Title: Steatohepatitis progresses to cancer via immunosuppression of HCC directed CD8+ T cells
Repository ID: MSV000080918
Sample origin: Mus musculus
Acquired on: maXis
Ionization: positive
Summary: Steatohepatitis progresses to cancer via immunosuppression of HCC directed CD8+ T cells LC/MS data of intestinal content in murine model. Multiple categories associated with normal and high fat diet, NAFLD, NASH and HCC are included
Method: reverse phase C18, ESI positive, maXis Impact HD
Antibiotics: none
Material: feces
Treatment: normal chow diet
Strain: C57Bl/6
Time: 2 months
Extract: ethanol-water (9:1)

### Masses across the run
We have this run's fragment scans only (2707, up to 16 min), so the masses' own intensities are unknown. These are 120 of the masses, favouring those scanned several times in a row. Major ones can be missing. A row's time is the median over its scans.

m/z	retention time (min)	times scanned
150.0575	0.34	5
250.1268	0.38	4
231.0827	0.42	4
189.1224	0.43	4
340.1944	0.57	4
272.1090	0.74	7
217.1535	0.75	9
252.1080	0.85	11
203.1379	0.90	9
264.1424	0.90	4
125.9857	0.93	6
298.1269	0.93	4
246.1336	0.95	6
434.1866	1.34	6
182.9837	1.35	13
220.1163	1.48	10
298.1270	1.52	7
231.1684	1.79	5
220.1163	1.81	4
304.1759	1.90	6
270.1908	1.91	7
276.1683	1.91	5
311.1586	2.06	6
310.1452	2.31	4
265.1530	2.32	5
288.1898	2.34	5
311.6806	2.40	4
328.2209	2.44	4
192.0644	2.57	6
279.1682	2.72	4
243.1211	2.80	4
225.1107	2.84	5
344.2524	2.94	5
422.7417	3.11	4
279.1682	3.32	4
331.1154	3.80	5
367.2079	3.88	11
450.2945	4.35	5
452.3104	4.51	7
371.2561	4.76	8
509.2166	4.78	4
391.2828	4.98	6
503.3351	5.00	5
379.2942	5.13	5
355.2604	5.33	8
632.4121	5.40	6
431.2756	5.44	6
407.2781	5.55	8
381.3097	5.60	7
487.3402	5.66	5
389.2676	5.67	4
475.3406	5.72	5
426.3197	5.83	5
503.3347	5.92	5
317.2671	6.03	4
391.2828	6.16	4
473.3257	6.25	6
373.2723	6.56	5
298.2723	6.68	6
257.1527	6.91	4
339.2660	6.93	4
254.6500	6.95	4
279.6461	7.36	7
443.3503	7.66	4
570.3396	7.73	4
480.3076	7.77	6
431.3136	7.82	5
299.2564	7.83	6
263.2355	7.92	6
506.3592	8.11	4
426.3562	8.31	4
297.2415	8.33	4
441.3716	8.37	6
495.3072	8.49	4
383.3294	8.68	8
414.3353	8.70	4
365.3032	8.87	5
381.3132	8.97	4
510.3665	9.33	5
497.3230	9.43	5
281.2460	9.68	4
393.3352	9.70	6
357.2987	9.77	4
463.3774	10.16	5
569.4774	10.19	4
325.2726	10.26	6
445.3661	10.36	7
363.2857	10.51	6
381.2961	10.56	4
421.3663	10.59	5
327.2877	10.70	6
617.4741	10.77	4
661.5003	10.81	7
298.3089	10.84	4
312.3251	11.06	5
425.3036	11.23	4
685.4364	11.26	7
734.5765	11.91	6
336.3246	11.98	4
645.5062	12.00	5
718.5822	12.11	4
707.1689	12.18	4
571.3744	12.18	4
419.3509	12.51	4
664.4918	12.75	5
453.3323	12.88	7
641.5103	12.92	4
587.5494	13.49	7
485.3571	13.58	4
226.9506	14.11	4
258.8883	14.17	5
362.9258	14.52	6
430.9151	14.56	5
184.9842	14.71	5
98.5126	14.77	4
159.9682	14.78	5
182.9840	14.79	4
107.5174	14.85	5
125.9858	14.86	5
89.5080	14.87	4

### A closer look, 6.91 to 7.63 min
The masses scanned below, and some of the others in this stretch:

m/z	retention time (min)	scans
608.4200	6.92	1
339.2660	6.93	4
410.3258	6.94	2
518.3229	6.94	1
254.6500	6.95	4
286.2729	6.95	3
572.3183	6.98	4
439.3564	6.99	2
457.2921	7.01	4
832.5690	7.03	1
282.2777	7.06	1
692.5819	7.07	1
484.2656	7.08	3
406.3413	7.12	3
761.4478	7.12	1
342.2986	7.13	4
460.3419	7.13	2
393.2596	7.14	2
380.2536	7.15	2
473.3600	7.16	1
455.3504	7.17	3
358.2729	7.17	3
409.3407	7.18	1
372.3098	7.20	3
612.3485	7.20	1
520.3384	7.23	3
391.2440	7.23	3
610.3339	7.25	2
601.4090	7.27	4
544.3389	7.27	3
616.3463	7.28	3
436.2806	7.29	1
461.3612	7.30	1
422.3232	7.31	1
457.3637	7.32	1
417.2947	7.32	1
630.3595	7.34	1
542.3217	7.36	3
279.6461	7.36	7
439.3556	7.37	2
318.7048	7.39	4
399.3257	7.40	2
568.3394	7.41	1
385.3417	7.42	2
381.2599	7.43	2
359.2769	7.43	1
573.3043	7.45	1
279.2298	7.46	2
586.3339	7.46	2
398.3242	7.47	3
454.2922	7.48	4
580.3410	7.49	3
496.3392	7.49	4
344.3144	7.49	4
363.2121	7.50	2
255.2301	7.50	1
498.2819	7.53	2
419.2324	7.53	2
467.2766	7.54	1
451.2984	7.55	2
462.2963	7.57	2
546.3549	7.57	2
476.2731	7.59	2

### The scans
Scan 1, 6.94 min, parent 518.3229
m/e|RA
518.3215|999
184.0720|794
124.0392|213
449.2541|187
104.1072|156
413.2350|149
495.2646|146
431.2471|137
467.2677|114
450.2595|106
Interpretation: [M+H]+ of LPC 18:3, C26H48NO7P (rule-based lipid annotation).
Assigned peaks: 104.1072 = C5H14NO+; 124.0392 = C6H6NO2+; 184.0720 = C5H15NO4P+; 450.2595 = C21H41NO7P+ loss of C5H8; 518.3215 = C26H49NO7P+ precursor

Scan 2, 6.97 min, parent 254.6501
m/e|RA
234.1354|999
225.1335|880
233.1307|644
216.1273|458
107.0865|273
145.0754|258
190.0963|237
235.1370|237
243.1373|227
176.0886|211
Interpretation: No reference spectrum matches. No formula scored well.

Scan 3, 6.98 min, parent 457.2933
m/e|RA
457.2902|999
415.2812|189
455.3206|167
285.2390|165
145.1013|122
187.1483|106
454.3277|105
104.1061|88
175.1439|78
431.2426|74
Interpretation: Ion formula probably C28H41O5+.

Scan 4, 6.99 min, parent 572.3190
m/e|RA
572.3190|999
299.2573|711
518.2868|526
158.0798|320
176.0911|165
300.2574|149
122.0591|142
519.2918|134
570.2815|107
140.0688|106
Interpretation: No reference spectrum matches. Ranked ion formulas (unconfirmed): C25H51NO11P+ 0.09. Precursor loses 3 H2O to 518.2868.

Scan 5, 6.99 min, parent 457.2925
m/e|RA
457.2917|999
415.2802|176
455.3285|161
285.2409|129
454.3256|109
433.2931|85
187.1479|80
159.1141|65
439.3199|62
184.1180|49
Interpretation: Ion formula probably C28H41O5+.

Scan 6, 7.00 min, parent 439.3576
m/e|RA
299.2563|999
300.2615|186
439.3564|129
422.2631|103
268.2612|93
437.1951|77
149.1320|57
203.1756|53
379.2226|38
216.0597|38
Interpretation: Composition C30H47O2+; not identified further. A better scan would help confirm this. Much of the strong signal is not assigned to this ion.

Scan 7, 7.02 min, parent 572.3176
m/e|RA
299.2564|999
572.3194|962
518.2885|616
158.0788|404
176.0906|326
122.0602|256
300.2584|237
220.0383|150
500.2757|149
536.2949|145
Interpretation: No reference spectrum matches. No formula scored well. Precursor loses 2 H2O to 536.2949, 3 H2O to 518.2885.

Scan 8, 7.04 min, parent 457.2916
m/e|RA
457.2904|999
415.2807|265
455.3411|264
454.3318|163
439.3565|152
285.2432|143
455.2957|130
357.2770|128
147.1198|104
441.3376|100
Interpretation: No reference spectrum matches. No formula scored well. Precursor loses C2H2O to 415.2807.

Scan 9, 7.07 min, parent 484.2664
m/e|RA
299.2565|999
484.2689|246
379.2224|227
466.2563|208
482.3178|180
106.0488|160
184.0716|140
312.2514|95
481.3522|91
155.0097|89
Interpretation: Tentatively the lipid LPS 15:0 (C21H42NO9P, [M+H]+).
Assigned peaks: 106.0488 = C3H8NO3+; 155.0097 = C3H8O5P+; 184.0716 = C5H15NO4P+; 299.2565 = C18H35O3+; 312.2514 = C18H34NO3+; 379.2224 = C18H36O6P+; 466.2563 = C21H41NO8P+ loss of H2O; 484.2689 = C21H43NO9P+ precursor

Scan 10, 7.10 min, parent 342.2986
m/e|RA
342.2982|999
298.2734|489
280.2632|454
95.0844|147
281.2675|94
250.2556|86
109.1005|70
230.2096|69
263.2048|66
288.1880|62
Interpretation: Ion formula probably C20H40NO3+.
Assigned peaks: 95.0844 = C7H11+; 109.1005 = C8H13+; 230.2096 = C13H28NO2+; 280.2632 = C18H34NO+ loss of C2H6O2; 298.2734 = C18H36NO2+ loss of C2H4O; 342.2982 = C20H40NO3+ precursor

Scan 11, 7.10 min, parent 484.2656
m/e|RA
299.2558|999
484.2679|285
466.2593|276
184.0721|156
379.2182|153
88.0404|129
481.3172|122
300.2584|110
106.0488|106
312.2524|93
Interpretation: Tentatively the lipid LPS 15:0 (C21H42NO9P, [M+H]+).
Assigned peaks: 88.0404 = C3H6NO2+; 106.0488 = C3H8NO3+; 184.0721 = C5H15NO4P+; 299.2558 = C18H35O3+; 312.2524 = C18H34NO3+; 484.2679 = C21H43NO9P+ precursor

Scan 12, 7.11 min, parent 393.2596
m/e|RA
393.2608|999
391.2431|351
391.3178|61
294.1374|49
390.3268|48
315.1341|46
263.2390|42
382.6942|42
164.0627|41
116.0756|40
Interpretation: Ion formula probably C23H37O5+. A better scan would help confirm this.

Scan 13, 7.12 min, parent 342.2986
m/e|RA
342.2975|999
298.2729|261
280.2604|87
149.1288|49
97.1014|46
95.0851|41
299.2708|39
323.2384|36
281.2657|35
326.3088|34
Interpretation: Ion formula probably C20H40NO3+.
Assigned peaks: 95.0851 = C7H11+; 97.1014 = C7H13+; 280.2604 = C18H34NO+ loss of C2H6O2; 298.2729 = C18H36NO2+ loss of C2H4O; 342.2975 = C20H40NO3+ precursor

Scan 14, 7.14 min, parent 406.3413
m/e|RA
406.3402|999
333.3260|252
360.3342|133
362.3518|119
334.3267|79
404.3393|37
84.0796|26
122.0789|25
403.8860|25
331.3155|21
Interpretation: Ion C24H44N3O2+, likely [M+H]+ of C24H43N3O2; structure open. Likely class: Carboxylic acids and derivatives. A better scan would help confirm this.
Assigned peaks: 84.0796 = C5H10N+; 333.3260 = C22H41N2+ loss of C2H3NO2; 360.3342 = C23H42N3+ loss of CH2O2; 362.3518 = C23H44N3+ loss of CO2; 406.3402 = C24H44N3O2+ precursor

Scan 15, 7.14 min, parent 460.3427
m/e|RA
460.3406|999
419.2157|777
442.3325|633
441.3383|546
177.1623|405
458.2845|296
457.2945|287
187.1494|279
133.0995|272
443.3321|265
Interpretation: Ion formula probably C28H46NO4+. A better scan would help confirm this.

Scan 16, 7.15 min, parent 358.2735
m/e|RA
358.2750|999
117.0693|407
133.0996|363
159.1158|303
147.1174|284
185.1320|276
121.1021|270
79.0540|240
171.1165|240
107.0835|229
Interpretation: Ion formula probably C23H36NO2+.
Assigned peaks: 79.0540 = C6H7+; 117.0693 = C9H9+; 121.1021 = C9H13+; 133.0996 = C10H13+; 147.1174 = C11H15+; 159.1158 = C12H15+; 171.1165 = C13H15+; 185.1320 = C14H17+; 358.2750 = C23H36NO2+ precursor

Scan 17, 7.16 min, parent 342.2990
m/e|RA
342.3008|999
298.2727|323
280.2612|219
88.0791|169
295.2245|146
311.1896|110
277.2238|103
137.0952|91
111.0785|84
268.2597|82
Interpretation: Ion formula probably C20H40NO3+.

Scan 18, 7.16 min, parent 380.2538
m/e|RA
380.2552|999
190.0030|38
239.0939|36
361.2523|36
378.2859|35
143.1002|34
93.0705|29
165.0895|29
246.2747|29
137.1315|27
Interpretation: Ion formula probably C23H35NNaO2+. This ion alone may not settle the call.

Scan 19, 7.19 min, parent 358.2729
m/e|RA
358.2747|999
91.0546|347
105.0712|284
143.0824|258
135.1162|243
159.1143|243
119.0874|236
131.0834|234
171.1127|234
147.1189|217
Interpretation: Ion formula probably C23H36NO2+.

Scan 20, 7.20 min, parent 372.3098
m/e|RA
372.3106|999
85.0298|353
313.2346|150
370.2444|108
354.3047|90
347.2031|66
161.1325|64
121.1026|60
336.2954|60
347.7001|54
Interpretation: Ion formula probably C21H42NO4+.

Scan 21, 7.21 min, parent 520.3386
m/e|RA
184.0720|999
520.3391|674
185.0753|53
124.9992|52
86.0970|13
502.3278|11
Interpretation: Likely the lipid LPC 18:2 (C26H50NO7P, [M+H]+).
Assigned peaks: 124.9992 = C2H6O4P+; 184.0720 = C5H15NO4P+; 520.3391 = C26H51NO7P+ precursor

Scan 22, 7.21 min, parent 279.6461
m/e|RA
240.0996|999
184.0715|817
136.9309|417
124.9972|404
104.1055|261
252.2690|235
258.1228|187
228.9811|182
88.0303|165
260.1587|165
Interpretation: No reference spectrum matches. No formula scored well.

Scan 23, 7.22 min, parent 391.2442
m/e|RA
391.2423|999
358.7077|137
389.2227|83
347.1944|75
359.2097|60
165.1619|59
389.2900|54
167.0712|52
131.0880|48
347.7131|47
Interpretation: Ion formula probably C21H36NaO5+. This ion alone may not settle the call.

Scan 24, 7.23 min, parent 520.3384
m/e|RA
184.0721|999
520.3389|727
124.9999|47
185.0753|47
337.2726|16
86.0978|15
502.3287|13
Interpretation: Likely the lipid LPC 18:2 (C26H50NO7P, [M+H]+).
Assigned peaks: 124.9999 = C2H6O4P+; 184.0721 = C5H15NO4P+; 520.3389 = C26H51NO7P+ precursor

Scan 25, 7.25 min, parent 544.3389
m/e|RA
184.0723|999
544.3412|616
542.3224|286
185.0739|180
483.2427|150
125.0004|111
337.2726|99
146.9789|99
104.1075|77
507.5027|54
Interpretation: Tentatively the lipid LPC 20:4 (C28H50NO7P, [M+H]+).
Assigned peaks: 104.1075 = C5H14NO+; 125.0004 = C2H6O4P+; 184.0723 = C5H15NO4P+; 337.2726 = C21H37O3+; 544.3412 = C28H51NO7P+ precursor

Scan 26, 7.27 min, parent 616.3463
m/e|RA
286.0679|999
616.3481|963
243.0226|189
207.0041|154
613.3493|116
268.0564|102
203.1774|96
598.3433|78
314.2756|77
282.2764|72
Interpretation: Ion C27H55NO12P+, likely [M+H]+ of C27H54NO12P; structure open. Likely class: Glycerophospholipids. A better scan would help confirm this.
Assigned peaks: 203.1774 = C15H23+; 207.0041 = C6H8O6P+; 268.0564 = C8H15NO7P+; 282.2764 = C18H36NO+; 616.3481 = C27H55NO12P+ precursor
Structure candidates for C27H54NO12P [M+H]+, most likely first: CCCCCCCCCCCCCCCC(=O)OCC(O)COP(=O)(O)OCCNCC1(O)OCC(O)C(O)C1O: 28%; CCCCCCCCCCCCCCCC(=O)OC(CO)COP(=O)(O)OCCNCC1(O)OCC(O)C(O)C1O: 9%; not listed: 63%

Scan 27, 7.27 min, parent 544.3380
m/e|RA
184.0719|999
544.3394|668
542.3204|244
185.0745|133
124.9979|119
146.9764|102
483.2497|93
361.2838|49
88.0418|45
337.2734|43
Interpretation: Ion C28H51NO7P+, likely [M+H]+ of C28H50NO7P; structure open. Likely class: Glycerophospholipids.
Assigned peaks: 124.9979 = C2H6O4P+; 184.0719 = C5H15NO4P+; 337.2734 = C21H37O3+; 361.2838 = C20H42O3P+; 544.3394 = C28H51NO7P+ precursor

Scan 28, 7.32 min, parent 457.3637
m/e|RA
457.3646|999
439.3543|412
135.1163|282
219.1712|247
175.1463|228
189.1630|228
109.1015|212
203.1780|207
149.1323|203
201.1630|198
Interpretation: Ion C30H49O3+, likely [M+H]+ of C30H48O3; structure open.
Assigned peaks: 109.1015 = C8H13+; 135.1163 = C10H15+; 149.1323 = C11H17+; 175.1463 = C13H19+; 189.1630 = C14H21+; 201.1630 = C15H21+; 203.1780 = C15H23+; 439.3543 = C30H47O2+ loss of H2O; 457.3646 = C30H49O3+ precursor

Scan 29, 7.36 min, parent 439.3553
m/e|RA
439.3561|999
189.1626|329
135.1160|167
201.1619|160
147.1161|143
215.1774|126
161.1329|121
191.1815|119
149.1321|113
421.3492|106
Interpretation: Composition C30H47O2+; not identified further.
Assigned peaks: 135.1160 = C10H15+; 147.1161 = C11H15+; 149.1321 = C11H17+; 161.1329 = C12H17+; 189.1626 = C14H21+; 201.1619 = C15H21+; 215.1774 = C16H23+; 439.3561 = C30H47O2+ precursor

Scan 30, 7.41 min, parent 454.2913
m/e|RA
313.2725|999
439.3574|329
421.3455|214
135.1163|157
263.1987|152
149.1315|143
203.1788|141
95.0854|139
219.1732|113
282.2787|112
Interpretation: Lipid: LPE 16:0 (C21H44NO7P, [M+H]+). Branching and the place of the chain on the backbone are not determined.
Assigned peaks: 95.0854 = C7H11+; 135.1163 = C10H15+; 149.1315 = C11H17+; 203.1788 = C15H23+; 219.1732 = C15H23O+; 282.2787 = C18H36NO+; 313.2725 = C19H37O3+

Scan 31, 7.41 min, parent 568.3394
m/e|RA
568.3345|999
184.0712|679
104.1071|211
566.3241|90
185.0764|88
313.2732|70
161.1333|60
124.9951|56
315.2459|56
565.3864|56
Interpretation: Level 3: LPC 22:6 | C30H50NO7P | [M+H]+.
Assigned peaks: 104.1071 = C5H14NO+; 161.1333 = C12H17+; 184.0712 = C5H15NO4P+; 313.2732 = C19H37O3+; 568.3345 = C30H51NO7P+ precursor

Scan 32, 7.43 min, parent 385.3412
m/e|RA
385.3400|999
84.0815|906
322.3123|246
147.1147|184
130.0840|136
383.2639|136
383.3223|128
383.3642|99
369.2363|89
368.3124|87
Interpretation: Tentatively Lys-C16:0, CCCCCCCCCCCCCCCC(=O)NC(CCCCN)C(=O)O or a related isomer (C22H44N2O3, [M+H]+).

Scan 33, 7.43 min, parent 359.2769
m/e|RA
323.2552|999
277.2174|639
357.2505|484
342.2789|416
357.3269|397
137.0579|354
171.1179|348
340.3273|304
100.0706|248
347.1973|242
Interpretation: Ion formula probably C20H39O5+. A better scan would help confirm this. Much of the strong signal is not assigned to this ion.

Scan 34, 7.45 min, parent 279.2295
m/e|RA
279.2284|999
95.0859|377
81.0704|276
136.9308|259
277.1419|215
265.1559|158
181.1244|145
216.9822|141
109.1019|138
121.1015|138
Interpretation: Composition C18H31O2+; not identified further. A better scan would help confirm this.

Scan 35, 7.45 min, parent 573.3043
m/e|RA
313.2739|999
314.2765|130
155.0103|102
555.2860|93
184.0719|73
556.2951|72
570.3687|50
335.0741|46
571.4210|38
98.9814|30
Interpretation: Likely the lipid LPI 16:0 (C25H49O12P, [M+H]+).
Assigned peaks: 155.0103 = C3H8O5P+; 313.2739 = C19H37O3+; 335.0741 = C9H20O11P+; 555.2860 = C25H48O11P+ loss of H2O

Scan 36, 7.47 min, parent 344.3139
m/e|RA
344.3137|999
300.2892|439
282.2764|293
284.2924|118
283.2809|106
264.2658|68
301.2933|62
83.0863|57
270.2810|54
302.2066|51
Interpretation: Ion formula probably C20H42NO3+.
Assigned peaks: 83.0863 = C6H11+; 264.2658 = C18H34N+; 282.2764 = C18H36NO+ loss of C2H6O2; 284.2924 = C18H38NO+ loss of C2H4O2; 300.2892 = C18H38NO2+ loss of C2H4O; 344.3137 = C20H42NO3+ precursor

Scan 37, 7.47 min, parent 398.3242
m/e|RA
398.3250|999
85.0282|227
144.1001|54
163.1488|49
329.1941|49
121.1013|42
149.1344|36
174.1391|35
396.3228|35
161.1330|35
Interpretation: Ion formula probably C23H44NO4+.
Assigned peaks: 85.0282 = C4H5O2+; 121.1013 = C9H13+; 144.1001 = C7H14NO2+; 161.1330 = C12H17+; 163.1488 = C12H19+; 398.3250 = C23H44NO4+ precursor

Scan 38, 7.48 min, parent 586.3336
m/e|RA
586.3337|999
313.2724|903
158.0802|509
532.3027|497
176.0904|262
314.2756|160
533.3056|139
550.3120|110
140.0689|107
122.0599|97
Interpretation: Ion C26H53NO11P+, likely [M+H]+ of C26H52NO11P; structure open. Likely class: Glycerophospholipids.
Assigned peaks: 122.0599 = C7H8NO+; 140.0689 = C7H10NO2+; 158.0802 = C7H12NO3+; 176.0904 = C7H14NO4+; 313.2724 = C19H37O3+; 532.3027 = C26H47NO8P+ loss of 3 H2O; 550.3120 = C26H49NO9P+ loss of 2 H2O; 586.3337 = C26H53NO11P+ precursor

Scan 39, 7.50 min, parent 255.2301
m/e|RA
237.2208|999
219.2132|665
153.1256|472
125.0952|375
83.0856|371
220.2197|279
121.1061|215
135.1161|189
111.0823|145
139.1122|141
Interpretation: Composition C16H31O2+; not identified further.
Assigned peaks: 83.0856 = C6H11+; 125.0952 = C8H13O+; 135.1161 = C10H15+; 139.1122 = C9H15O+; 153.1256 = C10H17O+; 237.2208 = C16H29O+ loss of H2O

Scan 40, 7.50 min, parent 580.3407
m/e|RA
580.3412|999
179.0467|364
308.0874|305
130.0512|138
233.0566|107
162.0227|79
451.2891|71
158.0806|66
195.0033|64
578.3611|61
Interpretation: Ion formula probably C30H50N3O6S+.
Assigned peaks: 158.0806 = C7H12NO3+; 162.0227 = C5H8NO3S+; 179.0467 = C5H11N2O3S+; 580.3412 = C30H50N3O6S+ precursor
Structure candidates for C30H49N3O6S [M+H]+, most likely first: CC(C)=CCCC(C)=CCCC(C)=CCCC(C)=CCNC(CCC(=O)NC(CS)C(=O)NCC(=O)O)C(=O)O: 38%; CC(C)=CCCC(C)=CCCC(C)=CCCC(C)=CCSCC(NC(=O)CCC(N)C(=O)O)C(=O)NCC(=O)O: 25%; not listed: 37%

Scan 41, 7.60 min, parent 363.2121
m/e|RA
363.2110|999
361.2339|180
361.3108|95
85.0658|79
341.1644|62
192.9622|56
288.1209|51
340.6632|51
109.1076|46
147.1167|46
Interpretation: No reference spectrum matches. No formula scored well. Low-mass fragments fit 147.1167 C11H15+, 85.0658 C5H9O+.

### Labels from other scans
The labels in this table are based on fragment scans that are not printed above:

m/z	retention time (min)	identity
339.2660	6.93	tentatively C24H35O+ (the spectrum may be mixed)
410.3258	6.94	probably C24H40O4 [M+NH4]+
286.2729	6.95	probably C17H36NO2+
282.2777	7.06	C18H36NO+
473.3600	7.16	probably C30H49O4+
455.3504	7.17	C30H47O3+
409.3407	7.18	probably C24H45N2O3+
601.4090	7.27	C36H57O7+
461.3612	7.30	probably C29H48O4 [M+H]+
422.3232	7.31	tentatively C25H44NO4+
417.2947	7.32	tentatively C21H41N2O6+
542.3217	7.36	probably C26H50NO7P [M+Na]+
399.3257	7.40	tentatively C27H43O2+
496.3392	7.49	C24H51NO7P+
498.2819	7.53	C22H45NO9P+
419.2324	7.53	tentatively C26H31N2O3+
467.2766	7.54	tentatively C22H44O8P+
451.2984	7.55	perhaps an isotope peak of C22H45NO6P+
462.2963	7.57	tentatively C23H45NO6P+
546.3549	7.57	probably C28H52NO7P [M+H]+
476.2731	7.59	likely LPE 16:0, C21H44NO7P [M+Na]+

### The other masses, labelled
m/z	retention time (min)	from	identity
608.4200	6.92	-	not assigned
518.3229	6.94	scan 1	LPC 18:3, C26H48NO7P [M+H]+
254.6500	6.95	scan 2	not assigned
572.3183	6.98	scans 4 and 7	not assigned
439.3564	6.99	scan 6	probably C30H47O2+ (the spectrum may be mixed)
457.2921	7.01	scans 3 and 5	tentatively C28H41O5+
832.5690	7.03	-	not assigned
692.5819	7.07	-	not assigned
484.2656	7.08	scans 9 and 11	tentatively LPS 15:0, C21H42NO9P [M+H]+
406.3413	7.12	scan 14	probably C24H43N3O2 [M+H]+
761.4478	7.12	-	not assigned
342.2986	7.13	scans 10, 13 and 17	tentatively C20H40NO3+
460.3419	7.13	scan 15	tentatively C28H46NO4+
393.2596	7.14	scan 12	tentatively C23H37O5+
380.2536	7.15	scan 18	tentatively C23H35NNaO2+
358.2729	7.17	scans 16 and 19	tentatively C23H36NO2+
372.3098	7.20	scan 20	tentatively C21H42NO4+
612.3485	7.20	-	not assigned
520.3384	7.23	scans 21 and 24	likely LPC 18:2, C26H50NO7P [M+H]+
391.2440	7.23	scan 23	tentatively C21H36NaO5+
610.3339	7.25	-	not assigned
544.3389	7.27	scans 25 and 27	tentatively LPC 20:4, C28H50NO7P [M+H]+
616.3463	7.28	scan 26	probably C27H54NO12P [M+H]+
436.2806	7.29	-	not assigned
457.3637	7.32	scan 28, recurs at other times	probably C30H48O3 [M+H]+ (perhaps background, or a peak's tail)
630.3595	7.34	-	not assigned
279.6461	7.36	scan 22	not assigned
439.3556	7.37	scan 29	C30H47O2+
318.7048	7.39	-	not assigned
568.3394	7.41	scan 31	LPC 22:6, C30H50NO7P [M+H]+
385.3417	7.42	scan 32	tentatively Lys-C16:0 or an isomer, C22H44N2O3 [M+H]+
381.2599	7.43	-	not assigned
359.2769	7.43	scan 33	tentatively C20H39O5+ (the spectrum may be mixed)
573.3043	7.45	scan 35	likely LPI 16:0, C25H49O12P [M+H]+
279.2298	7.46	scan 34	probably C18H31O2+
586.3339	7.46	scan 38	probably C26H52NO11P [M+H]+
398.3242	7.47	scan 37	tentatively C23H44NO4+
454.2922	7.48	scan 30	LPE 16:0, C21H44NO7P [M+H]+
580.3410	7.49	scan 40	tentatively C30H50N3O6S+
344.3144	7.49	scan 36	tentatively C20H42NO3+
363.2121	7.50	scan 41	not assigned
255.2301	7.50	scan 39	C16H31O2+